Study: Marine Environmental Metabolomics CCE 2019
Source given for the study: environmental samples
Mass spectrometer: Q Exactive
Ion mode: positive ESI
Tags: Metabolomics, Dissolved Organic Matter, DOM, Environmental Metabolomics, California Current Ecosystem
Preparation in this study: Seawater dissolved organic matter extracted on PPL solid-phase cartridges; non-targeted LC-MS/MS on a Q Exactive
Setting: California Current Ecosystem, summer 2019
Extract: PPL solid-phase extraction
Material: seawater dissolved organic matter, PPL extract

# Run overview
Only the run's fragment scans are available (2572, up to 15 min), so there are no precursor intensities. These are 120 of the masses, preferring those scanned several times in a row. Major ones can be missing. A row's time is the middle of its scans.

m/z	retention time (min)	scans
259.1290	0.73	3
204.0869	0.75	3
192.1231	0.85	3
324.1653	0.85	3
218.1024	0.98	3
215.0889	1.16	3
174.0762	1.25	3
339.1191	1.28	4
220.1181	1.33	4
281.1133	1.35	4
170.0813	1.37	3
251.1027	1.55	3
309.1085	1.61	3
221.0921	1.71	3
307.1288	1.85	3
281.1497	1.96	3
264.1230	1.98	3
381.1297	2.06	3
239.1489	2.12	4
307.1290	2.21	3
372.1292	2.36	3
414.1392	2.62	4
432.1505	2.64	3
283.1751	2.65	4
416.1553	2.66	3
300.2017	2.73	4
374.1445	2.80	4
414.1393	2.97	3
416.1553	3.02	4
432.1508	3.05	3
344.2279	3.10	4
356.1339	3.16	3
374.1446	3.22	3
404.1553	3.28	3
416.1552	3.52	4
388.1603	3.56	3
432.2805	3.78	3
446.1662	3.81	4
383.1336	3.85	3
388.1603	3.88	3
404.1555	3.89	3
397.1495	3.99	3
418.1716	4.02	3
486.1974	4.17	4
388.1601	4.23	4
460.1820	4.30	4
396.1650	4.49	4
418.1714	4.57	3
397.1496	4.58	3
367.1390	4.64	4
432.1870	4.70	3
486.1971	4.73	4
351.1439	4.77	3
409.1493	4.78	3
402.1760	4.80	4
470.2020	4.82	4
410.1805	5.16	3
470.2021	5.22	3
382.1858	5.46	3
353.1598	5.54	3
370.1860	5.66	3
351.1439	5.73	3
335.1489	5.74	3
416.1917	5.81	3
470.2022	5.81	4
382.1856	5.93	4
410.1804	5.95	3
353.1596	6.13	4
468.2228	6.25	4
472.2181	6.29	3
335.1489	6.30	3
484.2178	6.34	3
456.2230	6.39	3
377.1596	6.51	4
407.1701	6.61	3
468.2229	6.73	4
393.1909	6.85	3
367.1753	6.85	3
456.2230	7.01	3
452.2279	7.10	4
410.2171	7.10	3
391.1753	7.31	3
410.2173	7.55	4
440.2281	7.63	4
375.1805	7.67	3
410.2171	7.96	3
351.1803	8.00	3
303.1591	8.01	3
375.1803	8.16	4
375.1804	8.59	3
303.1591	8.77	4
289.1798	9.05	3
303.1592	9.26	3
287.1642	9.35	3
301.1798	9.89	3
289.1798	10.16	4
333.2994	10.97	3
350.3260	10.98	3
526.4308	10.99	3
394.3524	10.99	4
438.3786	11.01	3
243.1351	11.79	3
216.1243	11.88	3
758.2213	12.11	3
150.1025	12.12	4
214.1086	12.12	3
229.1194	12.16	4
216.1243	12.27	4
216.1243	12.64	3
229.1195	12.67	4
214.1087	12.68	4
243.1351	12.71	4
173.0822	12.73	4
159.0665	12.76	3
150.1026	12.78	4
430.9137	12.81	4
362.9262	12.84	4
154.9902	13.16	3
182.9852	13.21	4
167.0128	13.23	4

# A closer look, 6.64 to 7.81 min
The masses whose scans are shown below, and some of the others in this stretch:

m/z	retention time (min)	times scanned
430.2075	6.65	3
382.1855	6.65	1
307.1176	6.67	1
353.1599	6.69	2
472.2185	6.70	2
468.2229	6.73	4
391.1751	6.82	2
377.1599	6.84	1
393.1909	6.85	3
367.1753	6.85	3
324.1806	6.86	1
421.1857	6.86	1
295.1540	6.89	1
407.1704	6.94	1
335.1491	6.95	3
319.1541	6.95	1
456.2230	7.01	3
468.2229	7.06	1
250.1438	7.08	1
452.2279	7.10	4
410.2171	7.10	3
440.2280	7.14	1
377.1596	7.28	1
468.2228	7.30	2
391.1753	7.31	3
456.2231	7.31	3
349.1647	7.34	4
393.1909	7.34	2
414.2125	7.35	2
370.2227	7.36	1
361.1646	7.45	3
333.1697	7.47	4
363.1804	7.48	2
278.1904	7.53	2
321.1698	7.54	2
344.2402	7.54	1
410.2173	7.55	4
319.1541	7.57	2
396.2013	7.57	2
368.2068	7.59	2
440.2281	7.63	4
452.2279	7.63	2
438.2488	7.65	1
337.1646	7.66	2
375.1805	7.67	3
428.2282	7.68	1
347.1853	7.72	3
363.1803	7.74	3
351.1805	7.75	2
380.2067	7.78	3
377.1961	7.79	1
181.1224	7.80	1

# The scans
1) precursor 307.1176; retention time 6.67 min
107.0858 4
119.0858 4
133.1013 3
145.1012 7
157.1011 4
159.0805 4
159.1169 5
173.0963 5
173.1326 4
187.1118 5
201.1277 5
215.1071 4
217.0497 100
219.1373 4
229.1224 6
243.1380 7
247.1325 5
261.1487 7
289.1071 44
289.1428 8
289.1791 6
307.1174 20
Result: Best ion formula, uncertain: C16H19O6+. This spectrum alone may not be enough to confirm it. Estimated probability 0.65.
Peak formulas, by exact mass:
  307.1174 precursor
  289.1071 C16H17O5+ loss of H2O
  229.1224 C15H17O2+ loss of CH2O4
  217.0497 C12H9O4+ loss of C4H10O2
  215.1071 C14H15O2+ loss of C2H4O4
  201.1277 C14H17O+
  187.1118 C13H15O+
  173.1326 C13H17+
  159.1169 C12H15+
  119.0858 C9H11+

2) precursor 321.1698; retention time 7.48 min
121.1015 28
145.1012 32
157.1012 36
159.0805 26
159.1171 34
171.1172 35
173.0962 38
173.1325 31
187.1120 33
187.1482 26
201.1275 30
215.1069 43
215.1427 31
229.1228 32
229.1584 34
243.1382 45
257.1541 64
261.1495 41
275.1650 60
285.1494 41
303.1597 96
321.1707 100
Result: Composition C18H25O5+; not identified further. Estimated probability 1.00.
Peak formulas, by exact mass:
  321.1707 precursor
  303.1597 C18H23O4+ loss of H2O
  285.1494 C18H21O3+ loss of 2 H2O
  275.1650 C17H23O3+ loss of CH2O2
  261.1495 C16H21O3+ loss of C2H4O2
  257.1541 C17H21O2+ loss of CH2O2 + H2O
  243.1382 C16H19O2+ loss of C2H6O3
  229.1228 C15H17O2+ loss of C3H8O3
  215.1069 C14H15O2+
  201.1275 C14H17O+
  187.1482 C14H19+
  187.1120 C13H15O+
  173.1325 C13H17+
  171.1172 C13H15+
  159.1171 C12H15+
  159.0805 C11H11O+
  121.1015 C9H13+

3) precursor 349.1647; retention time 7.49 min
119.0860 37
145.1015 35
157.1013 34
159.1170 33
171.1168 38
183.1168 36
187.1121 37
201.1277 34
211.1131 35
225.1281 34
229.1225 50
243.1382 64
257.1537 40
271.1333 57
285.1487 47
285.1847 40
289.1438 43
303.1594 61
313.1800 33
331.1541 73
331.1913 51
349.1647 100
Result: Composition C19H25O6+; not identified further. Estimated probability 1.00.
Peak formulas, by exact mass:
  349.1647 precursor
  331.1541 C19H23O5+ loss of H2O
  303.1594 C18H23O4+ loss of CH2O2
  289.1438 C17H21O4+ loss of C2H4O2
  285.1487 C18H21O3+ loss of CH2O2 + H2O
  271.1333 C17H19O3+ loss of C2H6O3
  257.1537 C17H21O2+ loss of C2H4O4
  243.1382 C16H19O2+
  229.1225 C15H17O2+
  225.1281 C16H17O+
  211.1131 C15H15O+
  201.1277 C14H17O+
  187.1121 C13H15O+
  183.1168 C14H15+
  171.1168 C13H15+
  159.1170 C12H15+
  119.0860 C9H11+

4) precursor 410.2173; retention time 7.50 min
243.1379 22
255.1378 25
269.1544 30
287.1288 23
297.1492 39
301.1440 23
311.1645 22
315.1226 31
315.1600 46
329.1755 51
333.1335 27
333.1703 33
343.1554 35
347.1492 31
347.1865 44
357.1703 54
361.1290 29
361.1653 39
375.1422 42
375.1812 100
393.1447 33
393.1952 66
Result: Ion C21H32NO7+, likely [M+NH4]+ of C21H28O7; structure open. Estimated probability 0.95.
Peak formulas, by exact mass:
  375.1812 C21H27O6+ loss of H2O + NH3
  361.1653 C20H25O6+
  357.1703 C21H25O5+ loss of 2 H2O + NH3
  347.1865 C20H27O5+ loss of CH5NO2
  347.1492 C19H23O6+
  343.1554 C20H23O5+
  333.1703 C19H25O5+ loss of C2H7NO2
  333.1335 C18H21O6+
  329.1755 C20H25O4+
  315.1600 C19H23O4+
  311.1645 C20H23O3+
  301.1440 C18H21O4+
  297.1492 C19H21O3+
  269.1544 C18H21O2+
  243.1379 C16H19O2+

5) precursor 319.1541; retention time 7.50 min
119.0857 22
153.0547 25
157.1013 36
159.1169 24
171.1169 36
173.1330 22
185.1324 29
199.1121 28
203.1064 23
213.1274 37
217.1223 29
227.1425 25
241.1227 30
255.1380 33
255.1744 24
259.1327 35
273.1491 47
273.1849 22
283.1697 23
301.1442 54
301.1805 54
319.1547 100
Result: Composition C18H23O5+; not identified further. Estimated probability 1.00.
Peak formulas, by exact mass:
  319.1547 precursor
  301.1442 C18H21O4+ loss of H2O
  273.1491 C17H21O3+ loss of CH2O2
  255.1380 C17H19O2+ loss of CH2O2 + H2O
  241.1227 C16H17O2+ loss of C2H6O3
  217.1223 C14H17O2+
  213.1274 C15H17O+
  203.1064 C13H15O2+
  199.1121 C14H15O+
  185.1324 C14H17+
  173.1330 C13H17+
  171.1169 C13H15+
  159.1169 C12H15+
  153.0547 C8H9O3+
  119.0857 C9H11+

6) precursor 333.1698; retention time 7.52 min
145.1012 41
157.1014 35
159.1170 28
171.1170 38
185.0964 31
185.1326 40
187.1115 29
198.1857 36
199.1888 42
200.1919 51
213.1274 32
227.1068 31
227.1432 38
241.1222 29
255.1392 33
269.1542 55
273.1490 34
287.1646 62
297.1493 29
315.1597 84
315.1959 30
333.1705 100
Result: Composition C19H25O5+; not identified further. Estimated probability 0.99.
Peak formulas, by exact mass:
  333.1705 precursor
  315.1597 C19H23O4+ loss of H2O
  297.1493 C19H21O3+ loss of 2 H2O
  287.1646 C18H23O3+ loss of CH2O2
  273.1490 C17H21O3+ loss of C2H4O2
  269.1542 C18H21O2+ loss of CH2O2 + H2O
  255.1392 C17H19O2+ loss of C2H6O3
  241.1222 C16H17O2+ loss of C3H8O3
  227.1432 C16H19O+
  227.1068 C15H15O2+
  213.1274 C15H17O+
  187.1115 C13H15O+
  185.1326 C14H17+
  185.0964 C13H13O+
  171.1170 C13H15+
  159.1170 C12H15+

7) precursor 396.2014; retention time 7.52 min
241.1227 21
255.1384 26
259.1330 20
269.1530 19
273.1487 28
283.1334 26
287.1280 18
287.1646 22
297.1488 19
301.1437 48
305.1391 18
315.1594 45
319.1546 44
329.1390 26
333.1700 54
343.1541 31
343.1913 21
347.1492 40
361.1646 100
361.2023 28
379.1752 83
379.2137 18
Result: Ion C20H30NO7+, likely [M+NH4]+ of C20H26O7; structure open. Estimated probability 0.98.
Peak formulas, by exact mass:
  379.1752 C20H27O7+ loss of NH3
  361.1646 C20H25O6+ loss of H2O + NH3
  347.1492 C19H23O6+
  343.1541 C20H23O5+ loss of 2 H2O + NH3
  333.1700 C19H25O5+ loss of CH5NO2
  329.1390 C19H21O5+
  319.1546 C18H23O5+ loss of C2H7NO2
  315.1594 C19H23O4+
  305.1391 C17H21O5+ loss of C3H9NO2
  301.1437 C18H21O4+
  297.1488 C19H21O3+
  287.1646 C18H23O3+
  287.1280 C17H19O4+
  283.1334 C18H19O3+
  273.1487 C17H21O3+
  259.1330 C16H19O3+
  255.1384 C17H19O2+

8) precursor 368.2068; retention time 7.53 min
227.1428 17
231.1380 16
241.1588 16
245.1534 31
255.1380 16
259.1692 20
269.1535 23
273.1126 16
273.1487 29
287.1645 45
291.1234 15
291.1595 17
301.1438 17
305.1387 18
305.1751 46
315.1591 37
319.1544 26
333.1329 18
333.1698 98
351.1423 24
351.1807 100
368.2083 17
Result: Ion C19H30NO6+, likely [M+NH4]+ of C19H26O6; structure open. Estimated probability 0.96.
Peak formulas, by exact mass:
  368.2083 precursor
  351.1807 C19H27O6+ loss of NH3
  333.1698 C19H25O5+ loss of H2O + NH3
  319.1544 C18H23O5+
  315.1591 C19H23O4+ loss of 2 H2O + NH3
  305.1751 C18H25O4+ loss of CH5NO2
  305.1387 C17H21O5+
  301.1438 C18H21O4+
  291.1595 C17H23O4+ loss of C2H7NO2
  291.1234 C16H19O5+
  287.1645 C18H23O3+
  273.1487 C17H21O3+
  273.1126 C16H17O4+
  255.1380 C17H19O2+
  241.1588 C17H21O+
  231.1380 C15H19O2+

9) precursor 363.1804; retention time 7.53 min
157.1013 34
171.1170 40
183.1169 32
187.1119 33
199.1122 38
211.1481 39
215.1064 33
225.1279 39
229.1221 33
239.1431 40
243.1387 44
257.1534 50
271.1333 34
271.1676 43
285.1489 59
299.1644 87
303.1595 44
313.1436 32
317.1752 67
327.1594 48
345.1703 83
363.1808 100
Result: Ion C20H27O6+, likely [M+H]+ of C20H26O6; structure open. Estimated probability 0.92.
Peak formulas, by exact mass:
  363.1808 precursor
  345.1703 C20H25O5+ loss of H2O
  327.1594 C20H23O4+ loss of 2 H2O
  317.1752 C19H25O4+ loss of CH2O2
  313.1436 C19H21O4+
  303.1595 C18H23O4+ loss of C2H4O2
  299.1644 C19H23O3+ loss of CH2O2 + H2O
  285.1489 C18H21O3+ loss of C2H6O3
  271.1333 C17H19O3+ loss of C3H8O3
  243.1387 C16H19O2+
  239.1431 C17H19O+
  229.1221 C15H17O2+
  225.1279 C16H17O+
  215.1064 C14H15O2+
  211.1481 C16H19+
  199.1122 C14H15O+
  187.1119 C13H15O+
  183.1169 C14H15+
  171.1170 C13H15+

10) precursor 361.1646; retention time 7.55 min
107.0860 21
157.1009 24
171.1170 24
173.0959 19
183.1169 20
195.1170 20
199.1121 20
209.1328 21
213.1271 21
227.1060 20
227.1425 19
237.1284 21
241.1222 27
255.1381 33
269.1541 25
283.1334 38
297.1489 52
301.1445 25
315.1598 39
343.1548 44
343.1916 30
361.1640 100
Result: Composition C20H25O6+; not identified further. Estimated probability 1.00.
Peak formulas, by exact mass:
  361.1640 precursor
  343.1548 C20H23O5+ loss of H2O
  315.1598 C19H23O4+ loss of CH2O2
  301.1445 C18H21O4+ loss of C2H4O2
  297.1489 C19H21O3+ loss of CH2O2 + H2O
  283.1334 C18H19O3+ loss of C2H6O3
  269.1541 C18H21O2+ loss of C2H4O4
  255.1381 C17H19O2+
  241.1222 C16H17O2+
  237.1284 C17H17O+
  209.1328 C16H17+
  199.1121 C14H15O+
  195.1170 C15H15+
  183.1169 C14H15+
  171.1170 C13H15+
  107.0860 C8H11+

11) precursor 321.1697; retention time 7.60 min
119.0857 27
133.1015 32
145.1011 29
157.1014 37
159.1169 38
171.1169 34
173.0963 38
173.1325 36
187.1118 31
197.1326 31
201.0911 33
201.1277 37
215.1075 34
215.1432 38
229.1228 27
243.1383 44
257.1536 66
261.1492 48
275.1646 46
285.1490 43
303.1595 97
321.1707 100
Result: Ion C18H25O5+, likely [M+H]+ of C18H24O5; structure open. Estimated probability 0.86.
Peak formulas, by exact mass:
  321.1707 precursor
  303.1595 C18H23O4+ loss of H2O
  285.1490 C18H21O3+ loss of 2 H2O
  275.1646 C17H23O3+ loss of CH2O2
  261.1492 C16H21O3+ loss of C2H4O2
  257.1536 C17H21O2+ loss of CH2O2 + H2O
  243.1383 C16H19O2+ loss of C2H6O3
  229.1228 C15H17O2+ loss of C3H8O3
  215.1432 C15H19O+
  215.1075 C14H15O2+
  201.1277 C14H17O+
  201.0911 C13H13O2+
  197.1326 C15H17+
  187.1118 C13H15O+
  173.1325 C13H17+
  171.1169 C13H15+
  159.1169 C12H15+
  133.1015 C10H13+
  119.0857 C9H11+

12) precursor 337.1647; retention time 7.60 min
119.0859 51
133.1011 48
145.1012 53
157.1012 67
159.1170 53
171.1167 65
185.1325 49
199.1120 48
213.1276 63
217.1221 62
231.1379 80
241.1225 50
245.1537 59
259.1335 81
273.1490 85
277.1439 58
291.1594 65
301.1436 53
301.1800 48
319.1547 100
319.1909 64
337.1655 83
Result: Ion C18H25O6+, likely [M+H]+ of C18H24O6; structure open. Estimated probability 0.91.
Peak formulas, by exact mass:
  337.1655 precursor
  319.1547 C18H23O5+ loss of H2O
  301.1436 C18H21O4+ loss of 2 H2O
  291.1594 C17H23O4+ loss of CH2O2
  277.1439 C16H21O4+ loss of C2H4O2
  273.1490 C17H21O3+ loss of CH2O2 + H2O
  259.1335 C16H19O3+ loss of C2H6O3
  245.1537 C16H21O2+ loss of C2H4O4
  241.1225 C16H17O2+
  231.1379 C15H19O2+
  217.1221 C14H17O2+
  213.1276 C15H17O+
  199.1120 C14H15O+
  185.1325 C14H17+
  171.1167 C13H15+
  159.1170 C12H15+
  133.1011 C10H13+
  119.0859 C9H11+

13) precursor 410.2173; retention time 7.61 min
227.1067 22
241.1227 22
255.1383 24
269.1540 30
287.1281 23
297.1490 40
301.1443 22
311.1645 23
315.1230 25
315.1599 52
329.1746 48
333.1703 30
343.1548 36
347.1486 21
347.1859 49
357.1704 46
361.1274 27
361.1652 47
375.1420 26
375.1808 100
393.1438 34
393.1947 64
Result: Ion C21H32NO7+, likely [M+NH4]+ of C21H28O7; structure open. Estimated probability 0.95.
Peak formulas, by exact mass:
  375.1808 C21H27O6+ loss of H2O + NH3
  361.1652 C20H25O6+
  357.1704 C21H25O5+ loss of 2 H2O + NH3
  347.1859 C20H27O5+ loss of CH5NO2
  343.1548 C20H23O5+
  333.1703 C19H25O5+ loss of C2H7NO2
  315.1599 C19H23O4+
  315.1230 C18H19O5+
  311.1645 C20H23O3+
  301.1443 C18H21O4+
  297.1490 C19H21O3+
  269.1540 C18H21O2+

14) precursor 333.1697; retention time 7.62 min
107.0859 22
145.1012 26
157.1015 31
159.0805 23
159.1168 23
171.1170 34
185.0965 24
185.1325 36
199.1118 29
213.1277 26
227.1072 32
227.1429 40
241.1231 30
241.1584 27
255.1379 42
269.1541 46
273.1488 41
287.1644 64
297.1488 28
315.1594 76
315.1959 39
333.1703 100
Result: Composition C19H25O5+; not identified further. Estimated probability 1.00.
Peak formulas, by exact mass:
  333.1703 precursor
  315.1594 C19H23O4+ loss of H2O
  297.1488 C19H21O3+ loss of 2 H2O
  287.1644 C18H23O3+ loss of CH2O2
  273.1488 C17H21O3+ loss of C2H4O2
  269.1541 C18H21O2+ loss of CH2O2 + H2O
  255.1379 C17H19O2+ loss of C2H6O3
  241.1231 C16H17O2+ loss of C3H8O3
  227.1429 C16H19O+
  227.1072 C15H15O2+
  213.1277 C15H17O+
  199.1118 C14H15O+
  185.1325 C14H17+
  185.0965 C13H13O+
  171.1170 C13H15+
  159.1168 C12H15+
  159.0805 C11H11O+
  107.0859 C8H11+

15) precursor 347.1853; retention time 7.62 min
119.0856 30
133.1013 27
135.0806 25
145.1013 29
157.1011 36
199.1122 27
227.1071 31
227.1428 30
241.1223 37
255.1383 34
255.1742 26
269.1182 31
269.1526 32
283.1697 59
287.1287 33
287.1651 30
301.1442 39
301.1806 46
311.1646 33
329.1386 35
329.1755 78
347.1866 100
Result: Composition C20H27O5+; not identified further. Estimated probability 1.00.
Peak formulas, by exact mass:
  347.1866 precursor
  329.1755 C20H25O4+ loss of H2O
  311.1646 C20H23O3+ loss of 2 H2O
  301.1806 C19H25O3+ loss of CH2O2
  301.1442 C18H21O4+ loss of C2H6O
  287.1651 C18H23O3+ loss of C2H4O2
  287.1287 C17H19O4+ loss of C3H8O
  283.1697 C19H23O2+ loss of CH2O2 + H2O
  269.1182 C17H17O3+
  255.1383 C17H19O2+ loss of C3H8O3
  241.1223 C16H17O2+
  227.1071 C15H15O2+
  199.1122 C14H15O+
  135.0806 C9H11O+
  133.1013 C10H13+
  119.0856 C9H11+

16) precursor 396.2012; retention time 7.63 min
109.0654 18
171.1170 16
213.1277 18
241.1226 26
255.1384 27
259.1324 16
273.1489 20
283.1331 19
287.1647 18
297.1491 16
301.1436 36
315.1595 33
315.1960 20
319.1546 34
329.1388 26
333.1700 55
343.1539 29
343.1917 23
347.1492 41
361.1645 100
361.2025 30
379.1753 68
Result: Ion C20H30NO7+, likely [M+NH4]+ of C20H26O7; structure open. Estimated probability 0.97.
Peak formulas, by exact mass:
  379.1753 C20H27O7+ loss of NH3
  361.1645 C20H25O6+ loss of H2O + NH3
  347.1492 C19H23O6+
  333.1700 C19H25O5+ loss of CH5NO2
  329.1388 C19H21O5+
  319.1546 C18H23O5+ loss of C2H7NO2
  315.1595 C19H23O4+
  301.1436 C18H21O4+
  297.1491 C19H21O3+
  287.1647 C18H23O3+
  283.1331 C18H19O3+
  273.1489 C17H21O3+
  255.1384 C17H19O2+
  213.1277 C15H17O+
  171.1170 C13H15+
  109.0654 C7H9O+

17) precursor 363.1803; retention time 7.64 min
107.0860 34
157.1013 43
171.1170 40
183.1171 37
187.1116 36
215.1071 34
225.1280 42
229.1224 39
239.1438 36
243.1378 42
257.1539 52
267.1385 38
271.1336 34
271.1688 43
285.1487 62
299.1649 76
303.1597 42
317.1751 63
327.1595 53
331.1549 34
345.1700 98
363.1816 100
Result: Composition C20H27O6+; not identified further. Estimated probability 1.00.
Peak formulas, by exact mass:
  363.1816 precursor
  345.1700 C20H25O5+ loss of H2O
  331.1549 C19H23O5+ loss of CH4O
  327.1595 C20H23O4+ loss of 2 H2O
  317.1751 C19H25O4+ loss of CH2O2
  303.1597 C18H23O4+ loss of C2H4O2
  299.1649 C19H23O3+ loss of CH2O2 + H2O
  285.1487 C18H21O3+ loss of C2H6O3
  271.1336 C17H19O3+ loss of C3H8O3
  267.1385 C18H19O2+
  257.1539 C17H21O2+
  243.1378 C16H19O2+
  239.1438 C17H19O+
  229.1224 C15H17O2+
  225.1280 C16H17O+
  215.1071 C14H15O2+
  187.1116 C13H15O+
  183.1171 C14H15+
  171.1170 C13H15+
  107.0860 C8H11+

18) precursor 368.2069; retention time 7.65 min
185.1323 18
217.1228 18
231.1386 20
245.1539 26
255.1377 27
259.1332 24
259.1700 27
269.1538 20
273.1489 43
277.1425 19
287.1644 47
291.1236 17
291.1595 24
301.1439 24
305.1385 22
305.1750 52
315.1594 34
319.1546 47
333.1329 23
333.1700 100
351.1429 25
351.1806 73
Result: Ion C19H30NO6+, likely [M+NH4]+ of C19H26O6; structure open. Estimated probability 0.95.
Peak formulas, by exact mass:
  351.1806 C19H27O6+ loss of NH3
  333.1700 C19H25O5+ loss of H2O + NH3
  319.1546 C18H23O5+
  315.1594 C19H23O4+ loss of 2 H2O + NH3
  305.1750 C18H25O4+ loss of CH5NO2
  305.1385 C17H21O5+
  301.1439 C18H21O4+
  291.1595 C17H23O4+ loss of C2H7NO2
  291.1236 C16H19O5+
  287.1644 C18H23O3+
  273.1489 C17H21O3+
  269.1538 C18H21O2+
  259.1700 C17H23O2+
  259.1332 C16H19O3+
  245.1539 C16H21O2+
  231.1386 C15H19O2+
  217.1228 C14H17O2+
  185.1323 C14H17+

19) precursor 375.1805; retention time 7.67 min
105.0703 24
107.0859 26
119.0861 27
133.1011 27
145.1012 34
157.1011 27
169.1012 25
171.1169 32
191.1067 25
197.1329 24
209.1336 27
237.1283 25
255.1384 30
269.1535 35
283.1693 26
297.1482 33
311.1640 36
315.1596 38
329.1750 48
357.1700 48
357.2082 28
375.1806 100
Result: Composition C21H27O6+; not identified further. Estimated probability 1.00.
Peak formulas, by exact mass:
  375.1806 precursor
  357.1700 C21H25O5+ loss of H2O
  329.1750 C20H25O4+ loss of CH2O2
  315.1596 C19H23O4+ loss of C2H4O2
  283.1693 C19H23O2+ loss of C2H4O4
  255.1384 C17H19O2+
  237.1283 C17H17O+
  209.1336 C16H17+
  197.1329 C15H17+
  191.1067 C12H15O2+
  171.1169 C13H15+
  169.1012 C13H13+
  133.1011 C10H13+
  119.0861 C9H11+
  107.0859 C8H11+
  105.0703 C8H9+

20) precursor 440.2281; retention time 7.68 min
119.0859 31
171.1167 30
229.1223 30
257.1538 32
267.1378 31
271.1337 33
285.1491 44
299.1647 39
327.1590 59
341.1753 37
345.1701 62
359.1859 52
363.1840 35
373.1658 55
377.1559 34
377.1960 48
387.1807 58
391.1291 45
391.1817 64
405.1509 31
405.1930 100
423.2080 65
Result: Ion C22H34NO8+, likely [M+NH4]+ of C22H30O8; structure open. Estimated probability 0.94.
Peak formulas, by exact mass:
  405.1930 C22H29O7+ loss of H2O + NH3
  387.1807 C22H27O6+ loss of 2 H2O + NH3
  377.1960 C21H29O6+ loss of CH5NO2
  373.1658 C21H25O6+
  359.1859 C21H27O5+
  345.1701 C20H25O5+
  341.1753 C21H25O4+
  299.1647 C19H23O3+
  257.1538 C17H21O2+
  229.1223 C15H17O2+
  171.1167 C13H15+
  119.0859 C9H11+

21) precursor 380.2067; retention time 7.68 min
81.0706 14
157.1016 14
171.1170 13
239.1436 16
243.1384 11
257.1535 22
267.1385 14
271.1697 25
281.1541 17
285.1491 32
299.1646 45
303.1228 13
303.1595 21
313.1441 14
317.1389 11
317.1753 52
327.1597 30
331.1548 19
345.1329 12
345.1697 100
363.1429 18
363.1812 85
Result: Ion C20H30NO6+, likely [M+NH4]+ of C20H26O6; structure open. Estimated probability 0.97.
Peak formulas, by exact mass:
  363.1812 C20H27O6+ loss of NH3
  345.1697 C20H25O5+ loss of H2O + NH3
  331.1548 C19H23O5+
  327.1597 C20H23O4+ loss of 2 H2O + NH3
  317.1753 C19H25O4+ loss of CH5NO2
  317.1389 C18H21O5+
  313.1441 C19H21O4+
  303.1595 C18H23O4+ loss of C2H7NO2
  303.1228 C17H19O5+
  299.1646 C19H23O3+
  285.1491 C18H21O3+
  281.1541 C19H21O2+
  271.1697 C18H23O2+
  267.1385 C18H19O2+
  243.1384 C16H19O2+
  239.1436 C17H19O+
  171.1170 C13H15+
  81.0706 C6H9+

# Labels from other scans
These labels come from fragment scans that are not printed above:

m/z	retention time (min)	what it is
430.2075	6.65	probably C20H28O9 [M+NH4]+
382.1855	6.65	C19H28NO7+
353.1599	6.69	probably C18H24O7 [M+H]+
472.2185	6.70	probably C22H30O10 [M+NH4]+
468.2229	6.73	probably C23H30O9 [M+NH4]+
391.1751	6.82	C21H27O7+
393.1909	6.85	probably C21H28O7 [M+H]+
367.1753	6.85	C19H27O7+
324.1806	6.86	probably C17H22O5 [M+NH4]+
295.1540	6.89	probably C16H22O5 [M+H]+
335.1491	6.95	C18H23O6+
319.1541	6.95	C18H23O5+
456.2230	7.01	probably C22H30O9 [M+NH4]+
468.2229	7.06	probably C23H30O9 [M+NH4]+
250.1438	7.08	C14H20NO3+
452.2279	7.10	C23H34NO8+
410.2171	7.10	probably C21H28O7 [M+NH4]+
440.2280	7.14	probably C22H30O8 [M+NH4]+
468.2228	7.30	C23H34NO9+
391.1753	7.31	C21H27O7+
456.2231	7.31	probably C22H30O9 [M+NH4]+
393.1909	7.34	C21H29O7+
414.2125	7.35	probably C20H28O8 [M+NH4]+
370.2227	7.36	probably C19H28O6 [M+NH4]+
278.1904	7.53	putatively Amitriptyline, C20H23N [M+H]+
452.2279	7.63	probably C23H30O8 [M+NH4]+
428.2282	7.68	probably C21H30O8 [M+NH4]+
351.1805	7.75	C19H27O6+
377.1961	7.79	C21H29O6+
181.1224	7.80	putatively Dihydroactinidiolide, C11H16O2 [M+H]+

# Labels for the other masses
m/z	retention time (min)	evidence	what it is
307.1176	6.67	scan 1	tentatively C16H19O6+
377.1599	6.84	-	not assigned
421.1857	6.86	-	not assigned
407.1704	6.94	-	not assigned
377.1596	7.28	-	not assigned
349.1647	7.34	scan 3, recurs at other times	C19H25O6+ (perhaps background, or a peak's tail)
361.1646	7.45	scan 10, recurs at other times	C20H25O6+ (perhaps background, or a peak's tail)
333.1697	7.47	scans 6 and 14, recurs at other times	C19H25O5+ (perhaps background, or a peak's tail)
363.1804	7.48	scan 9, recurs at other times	probably C20H26O6 [M+H]+ (perhaps background, or a peak's tail)
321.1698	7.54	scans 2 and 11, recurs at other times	probably C18H24O5 [M+H]+ (perhaps background, or a peak's tail)
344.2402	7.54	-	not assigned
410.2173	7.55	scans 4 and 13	probably C21H28O7 [M+NH4]+
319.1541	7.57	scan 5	C18H23O5+
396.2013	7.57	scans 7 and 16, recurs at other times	probably C20H26O7 [M+NH4]+ (perhaps background, or a peak's tail)
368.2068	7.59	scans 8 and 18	probably C19H26O6 [M+NH4]+
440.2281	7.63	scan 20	probably C22H30O8 [M+NH4]+
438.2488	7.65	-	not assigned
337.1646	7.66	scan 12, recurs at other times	probably C18H24O6 [M+H]+ (perhaps background, or a peak's tail)
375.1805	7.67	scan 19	C21H27O6+
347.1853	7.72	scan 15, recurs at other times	C20H27O5+ (perhaps background, or a peak's tail)
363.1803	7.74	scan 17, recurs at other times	C20H27O6+ (perhaps background, or a peak's tail)
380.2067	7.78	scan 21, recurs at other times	probably C20H26O6 [M+NH4]+ (perhaps background, or a peak's tail)